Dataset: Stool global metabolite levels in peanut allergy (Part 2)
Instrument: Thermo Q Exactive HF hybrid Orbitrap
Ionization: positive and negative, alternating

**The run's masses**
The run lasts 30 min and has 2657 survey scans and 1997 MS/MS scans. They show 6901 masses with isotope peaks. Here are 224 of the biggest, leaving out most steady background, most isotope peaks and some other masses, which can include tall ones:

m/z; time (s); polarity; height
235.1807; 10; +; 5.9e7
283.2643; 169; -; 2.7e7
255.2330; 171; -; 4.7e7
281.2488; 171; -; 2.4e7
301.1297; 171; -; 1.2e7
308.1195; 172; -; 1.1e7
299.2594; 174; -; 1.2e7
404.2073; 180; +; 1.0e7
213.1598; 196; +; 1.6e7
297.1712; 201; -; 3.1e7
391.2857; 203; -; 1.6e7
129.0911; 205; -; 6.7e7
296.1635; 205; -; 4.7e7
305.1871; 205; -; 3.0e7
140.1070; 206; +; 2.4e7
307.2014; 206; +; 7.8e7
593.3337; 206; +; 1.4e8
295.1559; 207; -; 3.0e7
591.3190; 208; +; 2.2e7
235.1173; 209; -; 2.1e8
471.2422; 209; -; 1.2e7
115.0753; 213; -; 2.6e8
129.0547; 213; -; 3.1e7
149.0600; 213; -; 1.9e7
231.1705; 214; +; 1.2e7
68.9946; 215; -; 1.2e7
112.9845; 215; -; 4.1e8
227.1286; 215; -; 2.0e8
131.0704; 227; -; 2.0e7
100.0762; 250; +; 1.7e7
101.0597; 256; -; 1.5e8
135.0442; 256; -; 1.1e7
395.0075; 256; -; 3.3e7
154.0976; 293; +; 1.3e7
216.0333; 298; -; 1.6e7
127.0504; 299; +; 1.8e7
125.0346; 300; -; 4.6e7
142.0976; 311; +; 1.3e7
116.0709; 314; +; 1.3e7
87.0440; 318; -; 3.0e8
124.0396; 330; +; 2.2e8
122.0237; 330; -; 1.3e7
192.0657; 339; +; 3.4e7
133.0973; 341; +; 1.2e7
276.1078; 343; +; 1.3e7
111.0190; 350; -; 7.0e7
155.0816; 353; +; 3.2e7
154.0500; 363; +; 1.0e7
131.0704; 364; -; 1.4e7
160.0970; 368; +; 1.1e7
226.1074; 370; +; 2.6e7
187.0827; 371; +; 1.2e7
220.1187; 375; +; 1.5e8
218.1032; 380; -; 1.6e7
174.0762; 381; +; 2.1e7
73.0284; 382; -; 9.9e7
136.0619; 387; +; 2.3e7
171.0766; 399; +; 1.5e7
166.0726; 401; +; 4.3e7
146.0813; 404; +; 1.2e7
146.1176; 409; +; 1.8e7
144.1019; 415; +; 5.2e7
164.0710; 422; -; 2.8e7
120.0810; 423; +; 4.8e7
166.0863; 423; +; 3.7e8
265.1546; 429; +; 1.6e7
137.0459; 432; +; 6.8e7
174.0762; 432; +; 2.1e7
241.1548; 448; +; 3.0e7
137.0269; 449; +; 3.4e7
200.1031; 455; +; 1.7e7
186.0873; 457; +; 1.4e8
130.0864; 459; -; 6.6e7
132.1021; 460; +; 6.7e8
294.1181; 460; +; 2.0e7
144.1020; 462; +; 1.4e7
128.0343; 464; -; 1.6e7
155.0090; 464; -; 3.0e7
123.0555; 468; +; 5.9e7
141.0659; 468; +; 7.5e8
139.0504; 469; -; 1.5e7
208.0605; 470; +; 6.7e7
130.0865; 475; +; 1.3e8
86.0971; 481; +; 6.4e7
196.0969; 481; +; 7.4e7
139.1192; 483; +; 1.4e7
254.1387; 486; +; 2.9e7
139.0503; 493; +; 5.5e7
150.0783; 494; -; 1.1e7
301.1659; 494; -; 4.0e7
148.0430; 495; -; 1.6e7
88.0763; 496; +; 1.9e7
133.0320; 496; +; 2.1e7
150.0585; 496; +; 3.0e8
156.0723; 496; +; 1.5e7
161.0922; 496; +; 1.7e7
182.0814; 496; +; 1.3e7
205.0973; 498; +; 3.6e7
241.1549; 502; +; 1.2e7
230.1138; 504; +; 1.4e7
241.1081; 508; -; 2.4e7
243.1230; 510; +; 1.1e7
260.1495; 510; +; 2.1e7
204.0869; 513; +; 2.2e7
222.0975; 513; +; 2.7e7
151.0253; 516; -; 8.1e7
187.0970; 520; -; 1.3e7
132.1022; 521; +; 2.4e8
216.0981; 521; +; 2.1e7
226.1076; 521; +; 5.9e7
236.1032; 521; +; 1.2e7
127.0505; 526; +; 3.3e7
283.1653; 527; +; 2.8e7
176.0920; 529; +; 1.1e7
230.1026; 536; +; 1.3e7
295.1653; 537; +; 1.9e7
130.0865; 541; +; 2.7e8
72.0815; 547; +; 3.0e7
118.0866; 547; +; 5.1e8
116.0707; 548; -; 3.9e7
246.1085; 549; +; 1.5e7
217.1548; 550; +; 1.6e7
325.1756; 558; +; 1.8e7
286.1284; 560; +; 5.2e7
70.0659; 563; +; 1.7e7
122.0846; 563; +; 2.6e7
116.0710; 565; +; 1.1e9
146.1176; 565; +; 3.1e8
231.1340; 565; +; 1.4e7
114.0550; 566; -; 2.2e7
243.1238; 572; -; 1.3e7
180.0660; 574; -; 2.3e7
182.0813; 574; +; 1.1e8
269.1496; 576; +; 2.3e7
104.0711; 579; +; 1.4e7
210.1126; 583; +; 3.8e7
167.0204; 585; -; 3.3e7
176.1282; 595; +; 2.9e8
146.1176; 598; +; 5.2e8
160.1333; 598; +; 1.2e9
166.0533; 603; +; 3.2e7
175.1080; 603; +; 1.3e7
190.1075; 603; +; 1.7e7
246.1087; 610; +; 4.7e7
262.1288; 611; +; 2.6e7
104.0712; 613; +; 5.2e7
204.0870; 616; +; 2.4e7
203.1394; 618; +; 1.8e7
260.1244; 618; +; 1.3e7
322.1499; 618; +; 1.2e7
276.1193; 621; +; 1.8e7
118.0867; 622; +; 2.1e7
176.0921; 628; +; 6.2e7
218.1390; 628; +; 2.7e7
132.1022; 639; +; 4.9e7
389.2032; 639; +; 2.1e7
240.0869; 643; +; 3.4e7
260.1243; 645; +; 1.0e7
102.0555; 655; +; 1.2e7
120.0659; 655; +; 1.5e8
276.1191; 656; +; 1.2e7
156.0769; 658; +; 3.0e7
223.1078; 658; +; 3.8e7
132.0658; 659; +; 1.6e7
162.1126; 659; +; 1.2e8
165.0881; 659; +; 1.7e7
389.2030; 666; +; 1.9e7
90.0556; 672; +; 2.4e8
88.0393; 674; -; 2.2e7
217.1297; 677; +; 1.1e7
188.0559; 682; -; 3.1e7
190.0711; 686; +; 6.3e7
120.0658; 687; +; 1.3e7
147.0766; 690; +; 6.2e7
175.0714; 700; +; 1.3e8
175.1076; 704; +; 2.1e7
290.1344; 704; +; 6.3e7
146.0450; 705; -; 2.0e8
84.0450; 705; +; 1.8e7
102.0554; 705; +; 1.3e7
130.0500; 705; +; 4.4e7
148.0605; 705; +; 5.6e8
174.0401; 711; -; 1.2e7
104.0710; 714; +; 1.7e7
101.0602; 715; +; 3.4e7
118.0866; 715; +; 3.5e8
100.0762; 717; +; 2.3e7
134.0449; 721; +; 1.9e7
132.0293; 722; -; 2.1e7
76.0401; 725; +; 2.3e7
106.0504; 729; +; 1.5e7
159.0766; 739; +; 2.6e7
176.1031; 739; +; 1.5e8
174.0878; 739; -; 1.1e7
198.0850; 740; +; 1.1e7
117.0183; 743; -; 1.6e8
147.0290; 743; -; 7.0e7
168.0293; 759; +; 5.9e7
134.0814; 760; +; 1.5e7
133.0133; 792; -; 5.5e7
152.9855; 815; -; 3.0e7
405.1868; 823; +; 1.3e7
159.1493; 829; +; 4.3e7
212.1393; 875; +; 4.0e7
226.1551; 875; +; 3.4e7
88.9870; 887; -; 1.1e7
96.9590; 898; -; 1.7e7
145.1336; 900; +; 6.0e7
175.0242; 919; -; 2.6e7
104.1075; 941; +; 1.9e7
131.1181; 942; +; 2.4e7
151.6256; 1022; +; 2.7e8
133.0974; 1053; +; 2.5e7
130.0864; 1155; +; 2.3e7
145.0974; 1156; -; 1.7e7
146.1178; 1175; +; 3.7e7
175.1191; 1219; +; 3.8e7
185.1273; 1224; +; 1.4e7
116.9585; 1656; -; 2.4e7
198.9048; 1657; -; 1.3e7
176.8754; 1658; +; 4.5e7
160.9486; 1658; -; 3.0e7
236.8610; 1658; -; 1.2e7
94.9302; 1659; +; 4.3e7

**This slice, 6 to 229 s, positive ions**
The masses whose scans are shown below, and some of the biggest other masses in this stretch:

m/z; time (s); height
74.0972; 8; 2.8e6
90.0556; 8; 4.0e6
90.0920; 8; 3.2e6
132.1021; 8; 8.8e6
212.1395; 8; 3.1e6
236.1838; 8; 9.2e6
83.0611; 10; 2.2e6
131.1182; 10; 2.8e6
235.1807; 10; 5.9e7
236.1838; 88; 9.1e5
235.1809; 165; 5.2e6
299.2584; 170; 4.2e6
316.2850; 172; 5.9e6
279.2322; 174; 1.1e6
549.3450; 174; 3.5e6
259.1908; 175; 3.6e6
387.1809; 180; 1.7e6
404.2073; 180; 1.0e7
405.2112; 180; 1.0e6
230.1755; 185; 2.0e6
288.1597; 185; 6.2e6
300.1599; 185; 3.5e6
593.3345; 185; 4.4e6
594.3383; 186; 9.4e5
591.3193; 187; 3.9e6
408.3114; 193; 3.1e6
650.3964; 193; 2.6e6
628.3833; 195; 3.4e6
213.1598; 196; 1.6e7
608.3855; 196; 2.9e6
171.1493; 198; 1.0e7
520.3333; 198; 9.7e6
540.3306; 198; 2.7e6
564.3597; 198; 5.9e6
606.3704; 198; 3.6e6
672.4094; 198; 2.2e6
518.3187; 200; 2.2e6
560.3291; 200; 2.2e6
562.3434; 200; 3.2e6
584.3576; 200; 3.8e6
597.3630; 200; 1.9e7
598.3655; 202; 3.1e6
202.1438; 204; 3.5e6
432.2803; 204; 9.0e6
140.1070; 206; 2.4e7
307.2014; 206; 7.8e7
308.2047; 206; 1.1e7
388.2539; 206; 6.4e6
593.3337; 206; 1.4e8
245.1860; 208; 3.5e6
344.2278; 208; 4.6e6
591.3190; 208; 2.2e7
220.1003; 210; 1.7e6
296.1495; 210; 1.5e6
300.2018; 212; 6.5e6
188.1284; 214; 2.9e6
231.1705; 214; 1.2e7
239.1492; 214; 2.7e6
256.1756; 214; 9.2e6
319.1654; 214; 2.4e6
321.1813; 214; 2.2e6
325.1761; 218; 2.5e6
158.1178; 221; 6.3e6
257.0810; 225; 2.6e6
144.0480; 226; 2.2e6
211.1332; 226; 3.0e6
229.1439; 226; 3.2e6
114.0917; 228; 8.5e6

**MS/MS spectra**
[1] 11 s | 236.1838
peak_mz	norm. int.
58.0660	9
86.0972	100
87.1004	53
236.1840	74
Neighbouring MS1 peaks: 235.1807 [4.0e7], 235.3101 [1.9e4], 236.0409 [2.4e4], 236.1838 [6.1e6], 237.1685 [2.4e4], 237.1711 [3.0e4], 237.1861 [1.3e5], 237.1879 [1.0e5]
Likely formula C14H22N2O ([M+H]+, ion C14H23N2O+). What was isolated is the M+1 isotope of that ion. (p = 0.92)

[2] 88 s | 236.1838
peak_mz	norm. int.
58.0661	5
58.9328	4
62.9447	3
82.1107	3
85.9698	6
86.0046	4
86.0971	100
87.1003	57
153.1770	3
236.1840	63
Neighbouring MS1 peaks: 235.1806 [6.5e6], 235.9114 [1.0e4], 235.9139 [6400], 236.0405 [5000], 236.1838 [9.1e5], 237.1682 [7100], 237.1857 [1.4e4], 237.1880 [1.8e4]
Likely formula C14H22N2O ([M+H]+, ion C14H23N2O+). What was isolated is the M+1 isotope of that ion. (p = 0.92)

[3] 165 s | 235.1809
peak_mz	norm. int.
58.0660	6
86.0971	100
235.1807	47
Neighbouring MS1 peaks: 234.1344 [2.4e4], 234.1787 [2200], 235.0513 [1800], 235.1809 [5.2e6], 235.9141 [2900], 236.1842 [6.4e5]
Likely formula C14H22N2O ([M+H]+, ion C14H23N2O+). (p = 0.99).
Annotated peaks:
  235.1807 = precursor
  86.0971 = C5H12N+
  58.0660 = C3H8N+

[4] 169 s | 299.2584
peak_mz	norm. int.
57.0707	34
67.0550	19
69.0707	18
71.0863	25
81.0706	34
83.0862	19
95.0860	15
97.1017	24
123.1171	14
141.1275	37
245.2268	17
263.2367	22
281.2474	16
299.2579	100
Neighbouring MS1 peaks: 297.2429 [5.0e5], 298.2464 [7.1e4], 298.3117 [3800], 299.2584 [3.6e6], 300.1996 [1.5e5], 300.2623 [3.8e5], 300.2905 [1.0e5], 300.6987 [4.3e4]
Ion formula C18H35O3+; adduct and structure open. (p = 1.00). Class: Fatty Acyls.
Annotated peaks:
  299.2579 = precursor
  281.2474 = C18H33O2+
  263.2367 = C18H31O+
  245.2268 = C18H29+
  141.1275 = C9H17O+
  123.1171 = C9H15+
  97.1017 = C7H13+
  95.0860 = C7H11+
  83.0862 = C6H11+
  81.0706 = C6H9+
  71.0863 = C5H11+
  69.0707 = C5H9+
  67.0550 = C5H7+
  57.0707 = C4H9+

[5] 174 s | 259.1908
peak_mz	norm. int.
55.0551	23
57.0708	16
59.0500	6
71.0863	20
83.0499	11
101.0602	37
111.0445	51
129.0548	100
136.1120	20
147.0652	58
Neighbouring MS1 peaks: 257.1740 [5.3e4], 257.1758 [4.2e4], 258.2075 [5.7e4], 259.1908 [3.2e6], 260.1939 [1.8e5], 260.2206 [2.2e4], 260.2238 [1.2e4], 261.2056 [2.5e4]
Likely Mono(2-ethylhexyl) adipate, CCCCC(CC)COC(=O)CCCCC(=O)O or a close isomer (C14H26O4, [M+H]+). (p = 0.82). Class: Fatty Acyls.
Annotated peaks:
  147.0652 = C6H11O4+
  129.0548 = C6H9O3+
  111.0445 = C6H7O2+
  101.0602 = C5H9O2+
  83.0499 = C5H7O+
  71.0863 = C5H11+
  59.0500 = C3H7O+
  57.0708 = C4H9+
  55.0551 = C4H7+
Ranked candidates for C14H26O4 [M+H]+:
  Mono(2-ethylhexyl) adipate, CCCCC(CC)COC(=O)CCCCC(=O)O 40%
  Diisobutyl adipate, CC(C)COC(=O)CCCCC(=O)OCC(C)C 4%
  not listed 56%

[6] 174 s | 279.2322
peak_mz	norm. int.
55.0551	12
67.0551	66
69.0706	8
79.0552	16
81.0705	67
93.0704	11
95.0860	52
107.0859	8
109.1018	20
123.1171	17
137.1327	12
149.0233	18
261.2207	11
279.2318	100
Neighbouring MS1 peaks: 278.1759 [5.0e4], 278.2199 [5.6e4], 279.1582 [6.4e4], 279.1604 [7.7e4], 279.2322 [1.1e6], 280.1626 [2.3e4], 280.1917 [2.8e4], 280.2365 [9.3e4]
Ion formula C18H31O2+; adduct and structure open. (p = 1.00). Class: Fatty Acyls.
Annotated peaks:
  279.2318 = precursor
  261.2207 = C18H29O+
  137.1327 = C10H17+
  123.1171 = C9H15+
  109.1018 = C8H13+
  107.0859 = C8H11+
  95.0860 = C7H11+
  93.0704 = C7H9+
  81.0705 = C6H9+
  79.0552 = C6H7+
  69.0706 = C5H9+
  67.0551 = C5H7+
  55.0551 = C4H7+

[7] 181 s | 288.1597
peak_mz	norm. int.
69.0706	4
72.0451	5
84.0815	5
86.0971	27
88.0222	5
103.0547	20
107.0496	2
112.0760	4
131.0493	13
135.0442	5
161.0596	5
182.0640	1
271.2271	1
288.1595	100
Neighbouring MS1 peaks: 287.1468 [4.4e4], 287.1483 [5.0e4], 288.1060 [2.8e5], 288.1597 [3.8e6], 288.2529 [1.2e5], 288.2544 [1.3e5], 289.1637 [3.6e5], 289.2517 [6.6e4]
Likely formula C17H21NO3 ([M+H]+, ion C17H22NO3+). (p = 0.94). Class: Benzodioxoles.
Annotated peaks:
  288.1595 = precursor
  161.0596 = C10H9O2+
  135.0442 = C8H7O2+
  131.0493 = C9H7O+
  112.0760 = C6H10NO+
  107.0496 = C7H7O+
  103.0547 = C8H7+
  86.0971 = C5H12N+
  84.0815 = C5H10N+
  72.0451 = C3H6NO+
  69.0706 = C5H9+
Ranked candidates for C17H21NO3 [M+H]+:
  5-(1,3-benzodioxol-5-yl)-1-piperidin-1-ylpent-4-en-1-one, O=C(CCC=Cc1ccc2c(c1)OCO2)N1CCCCC1 (in silico) 15%
  not listed 85%

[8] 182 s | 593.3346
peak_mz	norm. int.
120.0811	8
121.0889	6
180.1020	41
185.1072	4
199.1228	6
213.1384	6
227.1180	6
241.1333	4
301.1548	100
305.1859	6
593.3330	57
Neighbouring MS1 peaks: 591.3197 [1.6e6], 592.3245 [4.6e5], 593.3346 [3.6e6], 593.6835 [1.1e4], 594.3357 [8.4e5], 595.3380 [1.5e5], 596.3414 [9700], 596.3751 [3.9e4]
Ion formula C33H45N4O6+; adduct and structure open. (p = 0.92). Class: Tetrapyrroles and derivatives.
Annotated peaks:
  593.3330 = precursor
  305.1859 = C17H25N2O3+
  301.1548 = C17H21N2O3+
  241.1333 = C15H17N2O+
  227.1180 = C14H15N2O+
  213.1384 = C14H17N2+
  199.1228 = C13H15N2+
  180.1020 = C10H14NO2+
  120.0811 = C8H10N+

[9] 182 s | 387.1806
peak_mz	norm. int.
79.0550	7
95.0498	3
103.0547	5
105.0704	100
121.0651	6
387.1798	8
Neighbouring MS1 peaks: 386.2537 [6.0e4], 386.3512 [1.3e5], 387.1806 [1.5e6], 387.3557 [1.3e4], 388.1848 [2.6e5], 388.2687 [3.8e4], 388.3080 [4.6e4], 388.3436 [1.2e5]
Ion formula C22H27O6+; adduct and structure open. (p = 0.99).
Annotated peaks:
  387.1798 = precursor
  121.0651 = C8H9O+
  105.0704 = C8H9+
  103.0547 = C8H7+
  79.0550 = C6H7+

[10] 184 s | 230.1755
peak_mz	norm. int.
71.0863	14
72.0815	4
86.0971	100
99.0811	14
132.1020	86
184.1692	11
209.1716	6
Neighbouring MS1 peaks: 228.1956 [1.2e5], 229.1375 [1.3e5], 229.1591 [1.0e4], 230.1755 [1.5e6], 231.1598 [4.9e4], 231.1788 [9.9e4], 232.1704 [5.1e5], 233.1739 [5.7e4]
Likely formula C12H23NO3 ([M+H]+, ion C12H24NO3+). (p = 0.98). Class: Carboxylic acids and derivatives.
Annotated peaks:
  184.1692 = C11H22NO+
  132.1020 = C6H14NO2+
  99.0811 = C6H11O+
  86.0971 = C5H12N+
  71.0863 = C5H11+

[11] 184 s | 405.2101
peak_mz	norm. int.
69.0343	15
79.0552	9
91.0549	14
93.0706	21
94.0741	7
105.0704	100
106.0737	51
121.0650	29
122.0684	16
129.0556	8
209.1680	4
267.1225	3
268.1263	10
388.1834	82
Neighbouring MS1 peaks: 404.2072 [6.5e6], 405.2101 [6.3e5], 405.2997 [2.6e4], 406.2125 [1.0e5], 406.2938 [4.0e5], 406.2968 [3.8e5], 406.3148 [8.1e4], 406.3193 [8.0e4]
Likely formula C22H26O6 ([M+NH4]+, ion C22H30NO6+). What was isolated is the M+1 isotope of that ion. (p = 0.90)

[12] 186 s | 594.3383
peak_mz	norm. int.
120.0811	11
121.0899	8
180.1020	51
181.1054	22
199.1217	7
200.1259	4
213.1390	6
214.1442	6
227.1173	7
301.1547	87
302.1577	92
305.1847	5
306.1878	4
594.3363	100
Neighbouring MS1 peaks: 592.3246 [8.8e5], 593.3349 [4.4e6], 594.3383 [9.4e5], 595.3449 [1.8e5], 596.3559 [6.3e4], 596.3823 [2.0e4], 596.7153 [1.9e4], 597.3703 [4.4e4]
Ion formula C33H45N4O6+; adduct and structure open. (p = 0.90) Class: Tetrapyrroles and derivatives. What was isolated is the M+1 isotope of that ion.

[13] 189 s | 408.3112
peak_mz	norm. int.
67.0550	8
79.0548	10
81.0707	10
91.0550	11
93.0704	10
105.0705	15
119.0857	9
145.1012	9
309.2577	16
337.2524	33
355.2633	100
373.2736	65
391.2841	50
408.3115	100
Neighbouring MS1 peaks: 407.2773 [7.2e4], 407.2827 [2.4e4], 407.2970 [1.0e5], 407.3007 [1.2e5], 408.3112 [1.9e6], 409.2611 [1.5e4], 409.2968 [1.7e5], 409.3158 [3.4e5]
Likely formula C24H38O4 ([M+NH4]+, ion C24H42NO4+). (p = 0.81). Class: Steroids and steroid derivatives.
Annotated peaks:
  408.3115 = precursor
  391.2841 = C24H39O4+
  373.2736 = C24H37O3+
  355.2633 = C24H35O2+
  337.2524 = C24H33O+
  309.2577 = C23H33+
  145.1012 = C11H13+
  119.0857 = C9H11+
  105.0705 = C8H9+
  93.0704 = C7H9+
  91.0550 = C7H7+
  81.0707 = C6H9+
  79.0548 = C6H7+
  67.0550 = C5H7+
Ranked candidates for C24H38O4 [M+NH4]+:
  7alpha-hydroxy-3-oxo-5beta-cholan-24-oate, CC(CCC(=O)O)C1CCC2C3C(O)CC4CC(=O)CCC4(C)C3CCC12C 24%
  12alpha-hydroxy-3-oxo-5beta-cholan-24-oate, CC(CCC(=O)O)C1CCC2C3CCC4CC(=O)CCC4(C)C3CC(O)C12C 22%
  CC(CCC(=O)O)C1CCC2C3CC(=O)C4CC(O)CCC4(C)C3CCC12C 11%
  1alpha-Hydroxy-3-oxo-5beta-cholan-24-oic Acid, CC(CCC(=O)O)C1CCC2C3CCC4CC(=O)CC(O)C4(C)C3CCC12C 4%
  7-Ketoisodeoxycholic acid, CC(CCC(=O)O)C1CCC2C3C(=O)CC4CCCCC4(C)C3CC(O)C12C 4%
  not listed 35%

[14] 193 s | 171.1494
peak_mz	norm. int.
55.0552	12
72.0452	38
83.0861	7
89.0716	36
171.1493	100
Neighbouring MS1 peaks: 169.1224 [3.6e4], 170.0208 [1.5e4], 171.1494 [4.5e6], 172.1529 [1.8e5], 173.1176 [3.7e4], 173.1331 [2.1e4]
Likely formula C9H18N2O ([M+H]+, ion C9H19N2O+). (p = 0.90).
Annotated peaks:
  171.1493 = precursor
  89.0716 = C3H9N2O+
  83.0861 = C6H11+
  72.0452 = C3H6NO+
  55.0552 = C4H7+
Ranked candidates for C9H18N2O [M+H]+:
  3-Cyclohexyl-1,1-dimethylurea, CN(C)C(=O)NC1CCCCC1 28%
  not listed 72%

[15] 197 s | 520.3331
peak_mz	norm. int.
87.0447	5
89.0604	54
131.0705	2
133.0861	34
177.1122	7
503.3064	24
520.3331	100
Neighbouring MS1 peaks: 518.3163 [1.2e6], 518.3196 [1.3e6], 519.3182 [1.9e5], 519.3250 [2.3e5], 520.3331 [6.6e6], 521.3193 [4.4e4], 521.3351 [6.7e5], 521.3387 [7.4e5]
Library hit: undecaethylene glycol; C22H46O12; [M+NH4]+; C(O)COCCOCCOCCOCCOCCOCCOCCOCCOCCOCCO. Compound class: Organic oxygen compounds / Organooxygen compounds.
Annotated peaks:
  520.3331 = precursor
  503.3064 = C22H47O12+
  177.1122 = C8H17O4+ (piece *CCOCCOCCOCCO)
  133.0861 = C6H13O3+ (piece *CCOCCOCCO)
  131.0705 = C6H11O3+
  89.0604 = C4H9O2+ (piece *CCOCCO)
  87.0447 = C4H7O2+

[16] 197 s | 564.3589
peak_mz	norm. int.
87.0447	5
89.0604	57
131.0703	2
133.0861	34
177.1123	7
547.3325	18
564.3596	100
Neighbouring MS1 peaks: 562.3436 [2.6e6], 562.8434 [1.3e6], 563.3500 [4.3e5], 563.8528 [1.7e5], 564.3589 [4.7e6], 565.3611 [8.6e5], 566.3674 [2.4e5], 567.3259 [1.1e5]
[M+NH4]+ of dodecaethylene glycol (C24H50O13); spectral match. OCCOCCOCCOCCOCCOCCOCCOCCOCCOCCOCCOCCO. Compound class: Organic oxygen compounds / Organooxygen compounds.
Annotated peaks:
  564.3596 = precursor
  547.3325 = C24H51O13+
  177.1123 = C8H17O4+ (piece *CCOCCOCCOCCO)
  133.0861 = C6H13O3+ (piece *CCOCCOCCO)
  131.0703 = C6H11O3+
  89.0604 = C4H9O2+ (piece *CCOCCO)
  87.0447 = C4H7O2+

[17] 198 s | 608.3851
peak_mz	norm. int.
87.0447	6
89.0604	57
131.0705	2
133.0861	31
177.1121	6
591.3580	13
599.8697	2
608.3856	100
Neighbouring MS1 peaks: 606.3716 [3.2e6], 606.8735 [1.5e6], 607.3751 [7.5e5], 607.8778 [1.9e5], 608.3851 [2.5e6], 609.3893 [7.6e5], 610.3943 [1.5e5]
[M+NH4]+ of C26H54O14. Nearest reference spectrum HO-PEG13-OH, OCCOCCOCCOCCOCCOCCOCCOCCOCCOCCOCCOCCOCCO; the fit is partial, so an isomer is as likely.
Annotated peaks:
  608.3856 = precursor
  177.1121 = C8H17O4+
  133.0861 = C6H13O3+
  89.0604 = C4H9O2+
  87.0447 = C4H7O2+

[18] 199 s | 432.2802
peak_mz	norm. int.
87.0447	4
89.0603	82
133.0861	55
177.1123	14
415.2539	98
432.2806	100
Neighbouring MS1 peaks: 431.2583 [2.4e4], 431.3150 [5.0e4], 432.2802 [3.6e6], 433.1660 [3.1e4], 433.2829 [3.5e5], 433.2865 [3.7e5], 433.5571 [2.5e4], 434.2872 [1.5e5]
Likely Nonaethylene glycol, OCCOCCOCCOCCOCCOCCOCCOCCOCCO (C18H38O10, [M+NH4]+). (p = 0.87). Class: Organooxygen compounds.
Annotated peaks:
  432.2806 = precursor
  415.2539 = C18H39O10+
  177.1123 = C8H17O4+ (piece *CCOCCOCCOCCO)
  133.0861 = C6H13O3+ (piece *CCOCCOCCO)
  89.0603 = C4H9O2+ (piece *CCOCCO)
  87.0447 = C4H7O2+
Ranked candidates for C18H38O10 [M+NH4]+:
  Nonaethylene glycol, OCCOCCOCCOCCOCCOCCOCCOCCOCCO 87%
  not listed 13%

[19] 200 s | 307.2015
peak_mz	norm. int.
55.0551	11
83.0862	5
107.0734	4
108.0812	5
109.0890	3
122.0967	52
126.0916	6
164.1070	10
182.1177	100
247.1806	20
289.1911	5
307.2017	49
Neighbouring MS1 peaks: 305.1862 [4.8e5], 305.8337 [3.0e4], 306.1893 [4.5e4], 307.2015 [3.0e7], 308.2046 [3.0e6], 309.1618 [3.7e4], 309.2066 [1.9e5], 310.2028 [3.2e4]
Best ion formula, uncertain: C17H27N2O3+. (p = 0.51).
Annotated peaks:
  307.2017 = precursor
  289.1911 = C17H25N2O2+
  247.1806 = C15H23N2O+
  182.1177 = C10H16NO2+
  164.1070 = C10H14NO+
  126.0916 = C7H12NO+
  122.0967 = C8H12N+
  108.0812 = C7H10N+
  83.0862 = C6H11+
  55.0551 = C4H7+

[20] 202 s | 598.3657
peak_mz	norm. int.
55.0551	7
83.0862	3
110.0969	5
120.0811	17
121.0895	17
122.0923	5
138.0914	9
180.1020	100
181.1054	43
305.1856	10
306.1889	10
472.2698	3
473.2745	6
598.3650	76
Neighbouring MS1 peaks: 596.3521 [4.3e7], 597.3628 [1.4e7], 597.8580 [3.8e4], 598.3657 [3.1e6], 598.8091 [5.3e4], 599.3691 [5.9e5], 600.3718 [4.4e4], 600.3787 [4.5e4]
Low-mass fragments fit 120.0811 C8H10N+, 55.0551 C4H7+. Often a marker: 120.0811 (phenylalanine immonium); isomers are possible.

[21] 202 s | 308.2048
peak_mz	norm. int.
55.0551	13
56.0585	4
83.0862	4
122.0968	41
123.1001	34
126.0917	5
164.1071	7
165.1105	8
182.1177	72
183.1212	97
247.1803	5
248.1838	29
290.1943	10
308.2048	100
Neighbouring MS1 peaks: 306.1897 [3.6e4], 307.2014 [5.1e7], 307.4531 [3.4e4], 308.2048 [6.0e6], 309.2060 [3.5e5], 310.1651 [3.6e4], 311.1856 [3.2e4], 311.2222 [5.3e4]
Losses from the precursor: H2O to 290.1943, C2H4O2 to 248.1838. Low-mass fragments fit 126.0917 C7H12NO+, 122.0968 C8H12N+, 55.0551 C4H7+.

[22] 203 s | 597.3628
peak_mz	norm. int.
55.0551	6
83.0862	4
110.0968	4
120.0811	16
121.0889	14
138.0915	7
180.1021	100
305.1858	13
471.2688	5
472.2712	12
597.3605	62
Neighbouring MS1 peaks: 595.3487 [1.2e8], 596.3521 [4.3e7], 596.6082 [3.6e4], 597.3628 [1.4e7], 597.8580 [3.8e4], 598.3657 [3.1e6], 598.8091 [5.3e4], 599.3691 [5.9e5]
Low-mass fragments fit 138.0915 C8H12NO+, 120.0811 C8H10N+, 55.0551 C4H7+. Often a marker: 120.0811 (phenylalanine immonium); isomers are possible.

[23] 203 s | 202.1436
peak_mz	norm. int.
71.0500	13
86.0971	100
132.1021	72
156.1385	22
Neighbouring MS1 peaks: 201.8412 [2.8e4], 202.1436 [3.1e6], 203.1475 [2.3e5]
Likely formula C10H19NO3 ([M+H]+, ion C10H20NO3+). (p = 1.00). Class: Carboxylic acids and derivatives.
Annotated peaks:
  156.1385 = C9H18NO+
  132.1021 = C6H14NO2+
  86.0971 = C5H12N+
  71.0500 = C4H7O+

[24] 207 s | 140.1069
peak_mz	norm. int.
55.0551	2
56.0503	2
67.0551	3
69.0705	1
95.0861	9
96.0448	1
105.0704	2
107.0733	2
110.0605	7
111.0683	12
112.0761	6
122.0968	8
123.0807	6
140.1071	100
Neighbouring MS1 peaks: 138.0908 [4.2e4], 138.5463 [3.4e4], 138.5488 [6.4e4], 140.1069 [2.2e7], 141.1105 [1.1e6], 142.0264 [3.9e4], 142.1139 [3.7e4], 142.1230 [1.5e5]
Ion formula C8H14NO+; adduct and structure open. (p = 0.99).
Annotated peaks:
  140.1071 = precursor
  123.0807 = C8H11O+
  122.0968 = C8H12N+
  112.0761 = C6H10NO+
  110.0605 = C6H8NO+
  107.0733 = C7H9N+•
  105.0704 = C8H9+
  96.0448 = C5H6NO+
  95.0861 = C7H11+
  69.0705 = C5H9+
  67.0551 = C5H7+
  56.0503 = C3H6N+
  55.0551 = C4H7+

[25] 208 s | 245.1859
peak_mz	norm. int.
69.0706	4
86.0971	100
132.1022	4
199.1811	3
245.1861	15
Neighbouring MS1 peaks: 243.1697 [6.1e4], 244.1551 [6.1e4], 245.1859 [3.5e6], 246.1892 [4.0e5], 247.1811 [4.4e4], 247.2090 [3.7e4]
Likely formula C12H24N2O3 ([M+H]+, ion C12H25N2O3+). (p = 1.00). Class: Carboxylic acids and derivatives.
Annotated peaks:
  245.1861 = precursor
  86.0971 = C5H12N+
Ranked candidates for C12H24N2O3 [M+H]+:
  Isoleucylisoleucine, CCC(C)C(N)C(=O)NC(C(=O)O)C(C)CC 6%
  Leucylleucine, CC(C)CC(N)C(=O)NC(CC(C)C)C(=O)O 5%
  H-Leu-Ile-OH, CCC(C)C(NC(=O)C(N)CC(C)C)C(=O)O 5%
  H-Ile-Leu-OH, CCC(C)C(N)C(=O)NC(CC(C)C)C(=O)O 4%
  not listed 80%

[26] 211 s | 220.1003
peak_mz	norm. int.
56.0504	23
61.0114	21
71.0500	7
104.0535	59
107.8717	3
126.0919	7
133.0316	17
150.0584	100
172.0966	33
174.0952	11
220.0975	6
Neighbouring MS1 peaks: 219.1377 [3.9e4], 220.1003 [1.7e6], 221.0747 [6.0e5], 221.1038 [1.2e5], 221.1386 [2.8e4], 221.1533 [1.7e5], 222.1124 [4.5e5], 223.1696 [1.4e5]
Putatively Met-C4:0 (C9H17NO3S, [M+H]+): CCCC(=O)NC(CCSC)C(=O)O.
Annotated peaks:
  174.0952 = C8H16NOS+
  172.0966 = C8H14NO3+
  150.0584 = C5H12NO2S+ (piece *NC(CCSC)C(=O)O)
  133.0316 = C5H9O2S+ (piece *C(CCSC)C(=O)O)
  126.0919 = C7H12NO+
  104.0535 = C4H10NS+
  71.0500 = C4H7O+ (piece *C(=O)CCC)
  61.0114 = C2H5S+
  56.0504 = C3H6N+

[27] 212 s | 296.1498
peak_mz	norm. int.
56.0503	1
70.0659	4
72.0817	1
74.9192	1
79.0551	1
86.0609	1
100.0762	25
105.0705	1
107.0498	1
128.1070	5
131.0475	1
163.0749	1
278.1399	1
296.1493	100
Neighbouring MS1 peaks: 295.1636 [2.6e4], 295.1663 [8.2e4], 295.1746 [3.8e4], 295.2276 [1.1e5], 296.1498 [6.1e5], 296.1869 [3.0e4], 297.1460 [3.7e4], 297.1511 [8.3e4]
Likely formula C15H21NO5 ([M+H]+, ion C15H22NO5+). (p = 0.95). Class: Benzene and substituted derivatives.
Annotated peaks:
  296.1493 = precursor
  278.1399 = C15H20NO4+
  163.0749 = C10H11O2+
  128.1070 = C7H14NO+
  100.0762 = C5H10NO+
  86.0609 = C4H8NO+
  70.0659 = C4H8N+
  56.0503 = C3H6N+
Ranked candidates for C15H21NO5 [M+H]+:
  O=C(O)COc1ccc(OCCCN2CCOCC2)cc1 (in silico) 20%
  not listed 80%

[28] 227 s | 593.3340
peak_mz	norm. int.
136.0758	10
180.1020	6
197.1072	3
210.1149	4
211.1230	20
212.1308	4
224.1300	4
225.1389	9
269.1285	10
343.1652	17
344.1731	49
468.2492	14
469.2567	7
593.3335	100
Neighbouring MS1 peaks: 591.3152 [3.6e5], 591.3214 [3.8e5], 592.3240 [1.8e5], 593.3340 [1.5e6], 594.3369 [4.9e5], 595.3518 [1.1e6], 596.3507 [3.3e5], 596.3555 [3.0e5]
Likely formula C33H44N4O6 ([M+H]+, ion C33H45N4O6+). (p = 0.72). Class: Tetrapyrroles and derivatives.
Annotated peaks:
  593.3335 = precursor
  469.2567 = C26H35N3O5+•
  468.2492 = C26H34N3O5+
  344.1731 = C19H24N2O4+•
  343.1652 = C19H23N2O4+
  269.1285 = C16H17N2O2+
  225.1389 = C15H17N2+
  211.1230 = C14H15N2+
  197.1072 = C13H13N2+
  180.1020 = C10H14NO2+
  136.0758 = C8H10NO+
Ranked candidates for C33H44N4O6 [M+H]+:
  CCC1=C(C)C(CC2=NC(=Cc3[nH]c(CC4NC(=O)C(C)C4CC)c(C)c3CCC(=O)O)C(CCC(=O)O)=C2C)NC1=O (in silico) 17%
  not listed 83%

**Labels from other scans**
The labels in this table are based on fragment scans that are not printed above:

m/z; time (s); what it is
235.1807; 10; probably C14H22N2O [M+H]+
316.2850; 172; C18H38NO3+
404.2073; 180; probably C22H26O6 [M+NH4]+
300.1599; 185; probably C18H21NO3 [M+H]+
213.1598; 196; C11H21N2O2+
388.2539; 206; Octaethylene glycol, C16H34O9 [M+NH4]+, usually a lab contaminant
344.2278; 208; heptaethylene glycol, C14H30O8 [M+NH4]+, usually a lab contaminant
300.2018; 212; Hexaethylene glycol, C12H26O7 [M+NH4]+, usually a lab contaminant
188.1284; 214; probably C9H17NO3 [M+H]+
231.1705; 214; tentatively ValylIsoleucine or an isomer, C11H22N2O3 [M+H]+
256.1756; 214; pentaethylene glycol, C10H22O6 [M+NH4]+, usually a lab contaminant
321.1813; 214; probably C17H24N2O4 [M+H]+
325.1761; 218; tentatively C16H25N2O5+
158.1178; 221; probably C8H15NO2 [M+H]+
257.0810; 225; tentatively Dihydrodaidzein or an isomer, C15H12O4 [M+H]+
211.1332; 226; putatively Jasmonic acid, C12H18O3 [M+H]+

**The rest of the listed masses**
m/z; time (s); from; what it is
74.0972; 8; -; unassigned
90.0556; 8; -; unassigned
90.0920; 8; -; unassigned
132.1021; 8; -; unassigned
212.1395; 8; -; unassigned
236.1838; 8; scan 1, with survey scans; probably an isotope peak of 235.1807
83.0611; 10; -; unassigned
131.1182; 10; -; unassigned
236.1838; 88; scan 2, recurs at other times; perhaps an isotope peak of C14H23N2O+ (perhaps background, or a peak's tail)
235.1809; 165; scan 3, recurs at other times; probably C14H22N2O [M+H]+ (perhaps background, or a peak's tail)
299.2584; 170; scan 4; C18H35O3+
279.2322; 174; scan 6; C18H31O2+
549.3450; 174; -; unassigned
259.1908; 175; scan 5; likely Mono(2-ethylhexyl) adipate or an isomer, C14H26O4 [M+H]+, usually a lab contaminant
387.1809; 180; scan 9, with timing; probably [M+H]+ of the molecule that gives 404.2073 (C22H26O6)
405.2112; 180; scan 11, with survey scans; probably an isotope peak of 404.2073
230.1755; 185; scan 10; probably C12H23NO3 [M+H]+
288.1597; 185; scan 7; probably C17H21NO3 [M+H]+
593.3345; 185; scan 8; C33H45N4O6+
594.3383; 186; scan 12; perhaps an isotope peak of C33H45N4O6+
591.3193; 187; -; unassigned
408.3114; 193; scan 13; probably C24H38O4 [M+NH4]+
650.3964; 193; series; probably a PEG-type polymer or detergent, in a series 44.026 Da apart in neutral mass
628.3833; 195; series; probably a PEG-type polymer or detergent, in a series 44.026 Da apart in neutral mass
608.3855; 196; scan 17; tentatively HO-PEG13-OH or an isomer, C26H54O14 [M+NH4]+, usually a lab contaminant
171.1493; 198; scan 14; probably C9H18N2O [M+H]+
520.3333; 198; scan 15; putatively undecaethylene glycol, C22H46O12 [M+NH4]+, usually a lab contaminant
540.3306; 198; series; probably a PEG-type polymer or detergent, in a series 44.026 Da apart in neutral mass
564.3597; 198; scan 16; putatively dodecaethylene glycol, C24H50O13 [M+NH4]+, usually a lab contaminant
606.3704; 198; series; probably a PEG-type polymer or detergent, in a series 44.026 Da apart in neutral mass
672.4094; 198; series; probably a PEG-type polymer or detergent, in a series 44.026 Da apart in neutral mass
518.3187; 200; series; probably a PEG-type polymer or detergent, in a series 44.026 Da apart in neutral mass
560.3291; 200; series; probably a PEG-type polymer or detergent, in a series 44.026 Da apart in neutral mass
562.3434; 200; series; probably a PEG-type polymer or detergent, in a series 44.026 Da apart in neutral mass
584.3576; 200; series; probably a PEG-type polymer or detergent, in a series 44.026 Da apart in neutral mass
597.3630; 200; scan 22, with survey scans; probably an isotope peak of 595.3488
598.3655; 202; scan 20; unassigned
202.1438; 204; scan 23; probably C10H19NO3 [M+H]+
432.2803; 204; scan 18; likely Nonaethylene glycol, C18H38O10 [M+NH4]+, usually a lab contaminant
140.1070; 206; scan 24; C8H14NO+
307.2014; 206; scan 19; tentatively C17H27N2O3+
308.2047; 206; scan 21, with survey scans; probably an isotope peak of 307.2014
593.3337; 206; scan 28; probably C33H44N4O6 [M+H]+
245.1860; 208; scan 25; probably C12H24N2O3 [M+H]+
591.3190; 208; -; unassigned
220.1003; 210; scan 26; putatively Met-C4:0, C9H17NO3S [M+H]+
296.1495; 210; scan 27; probably C15H21NO5 [M+H]+
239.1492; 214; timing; probably [M+H]+ of the molecule that gives 256.1756 (pentaethylene glycol), usually a lab contaminant
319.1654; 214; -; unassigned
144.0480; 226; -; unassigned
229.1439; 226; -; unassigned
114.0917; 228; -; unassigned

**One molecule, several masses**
- At 180 s, 2 masses probably come from one molecule, C22H26O6: 404.2073 [M+NH4]+ and 387.1809 [M+H]+.
- At 214 s, 2 masses probably come from one molecule, pentaethylene glycol (C10H22O6), usually a lab contaminant: 256.1756 [M+NH4]+ and 239.1492 [M+H]+.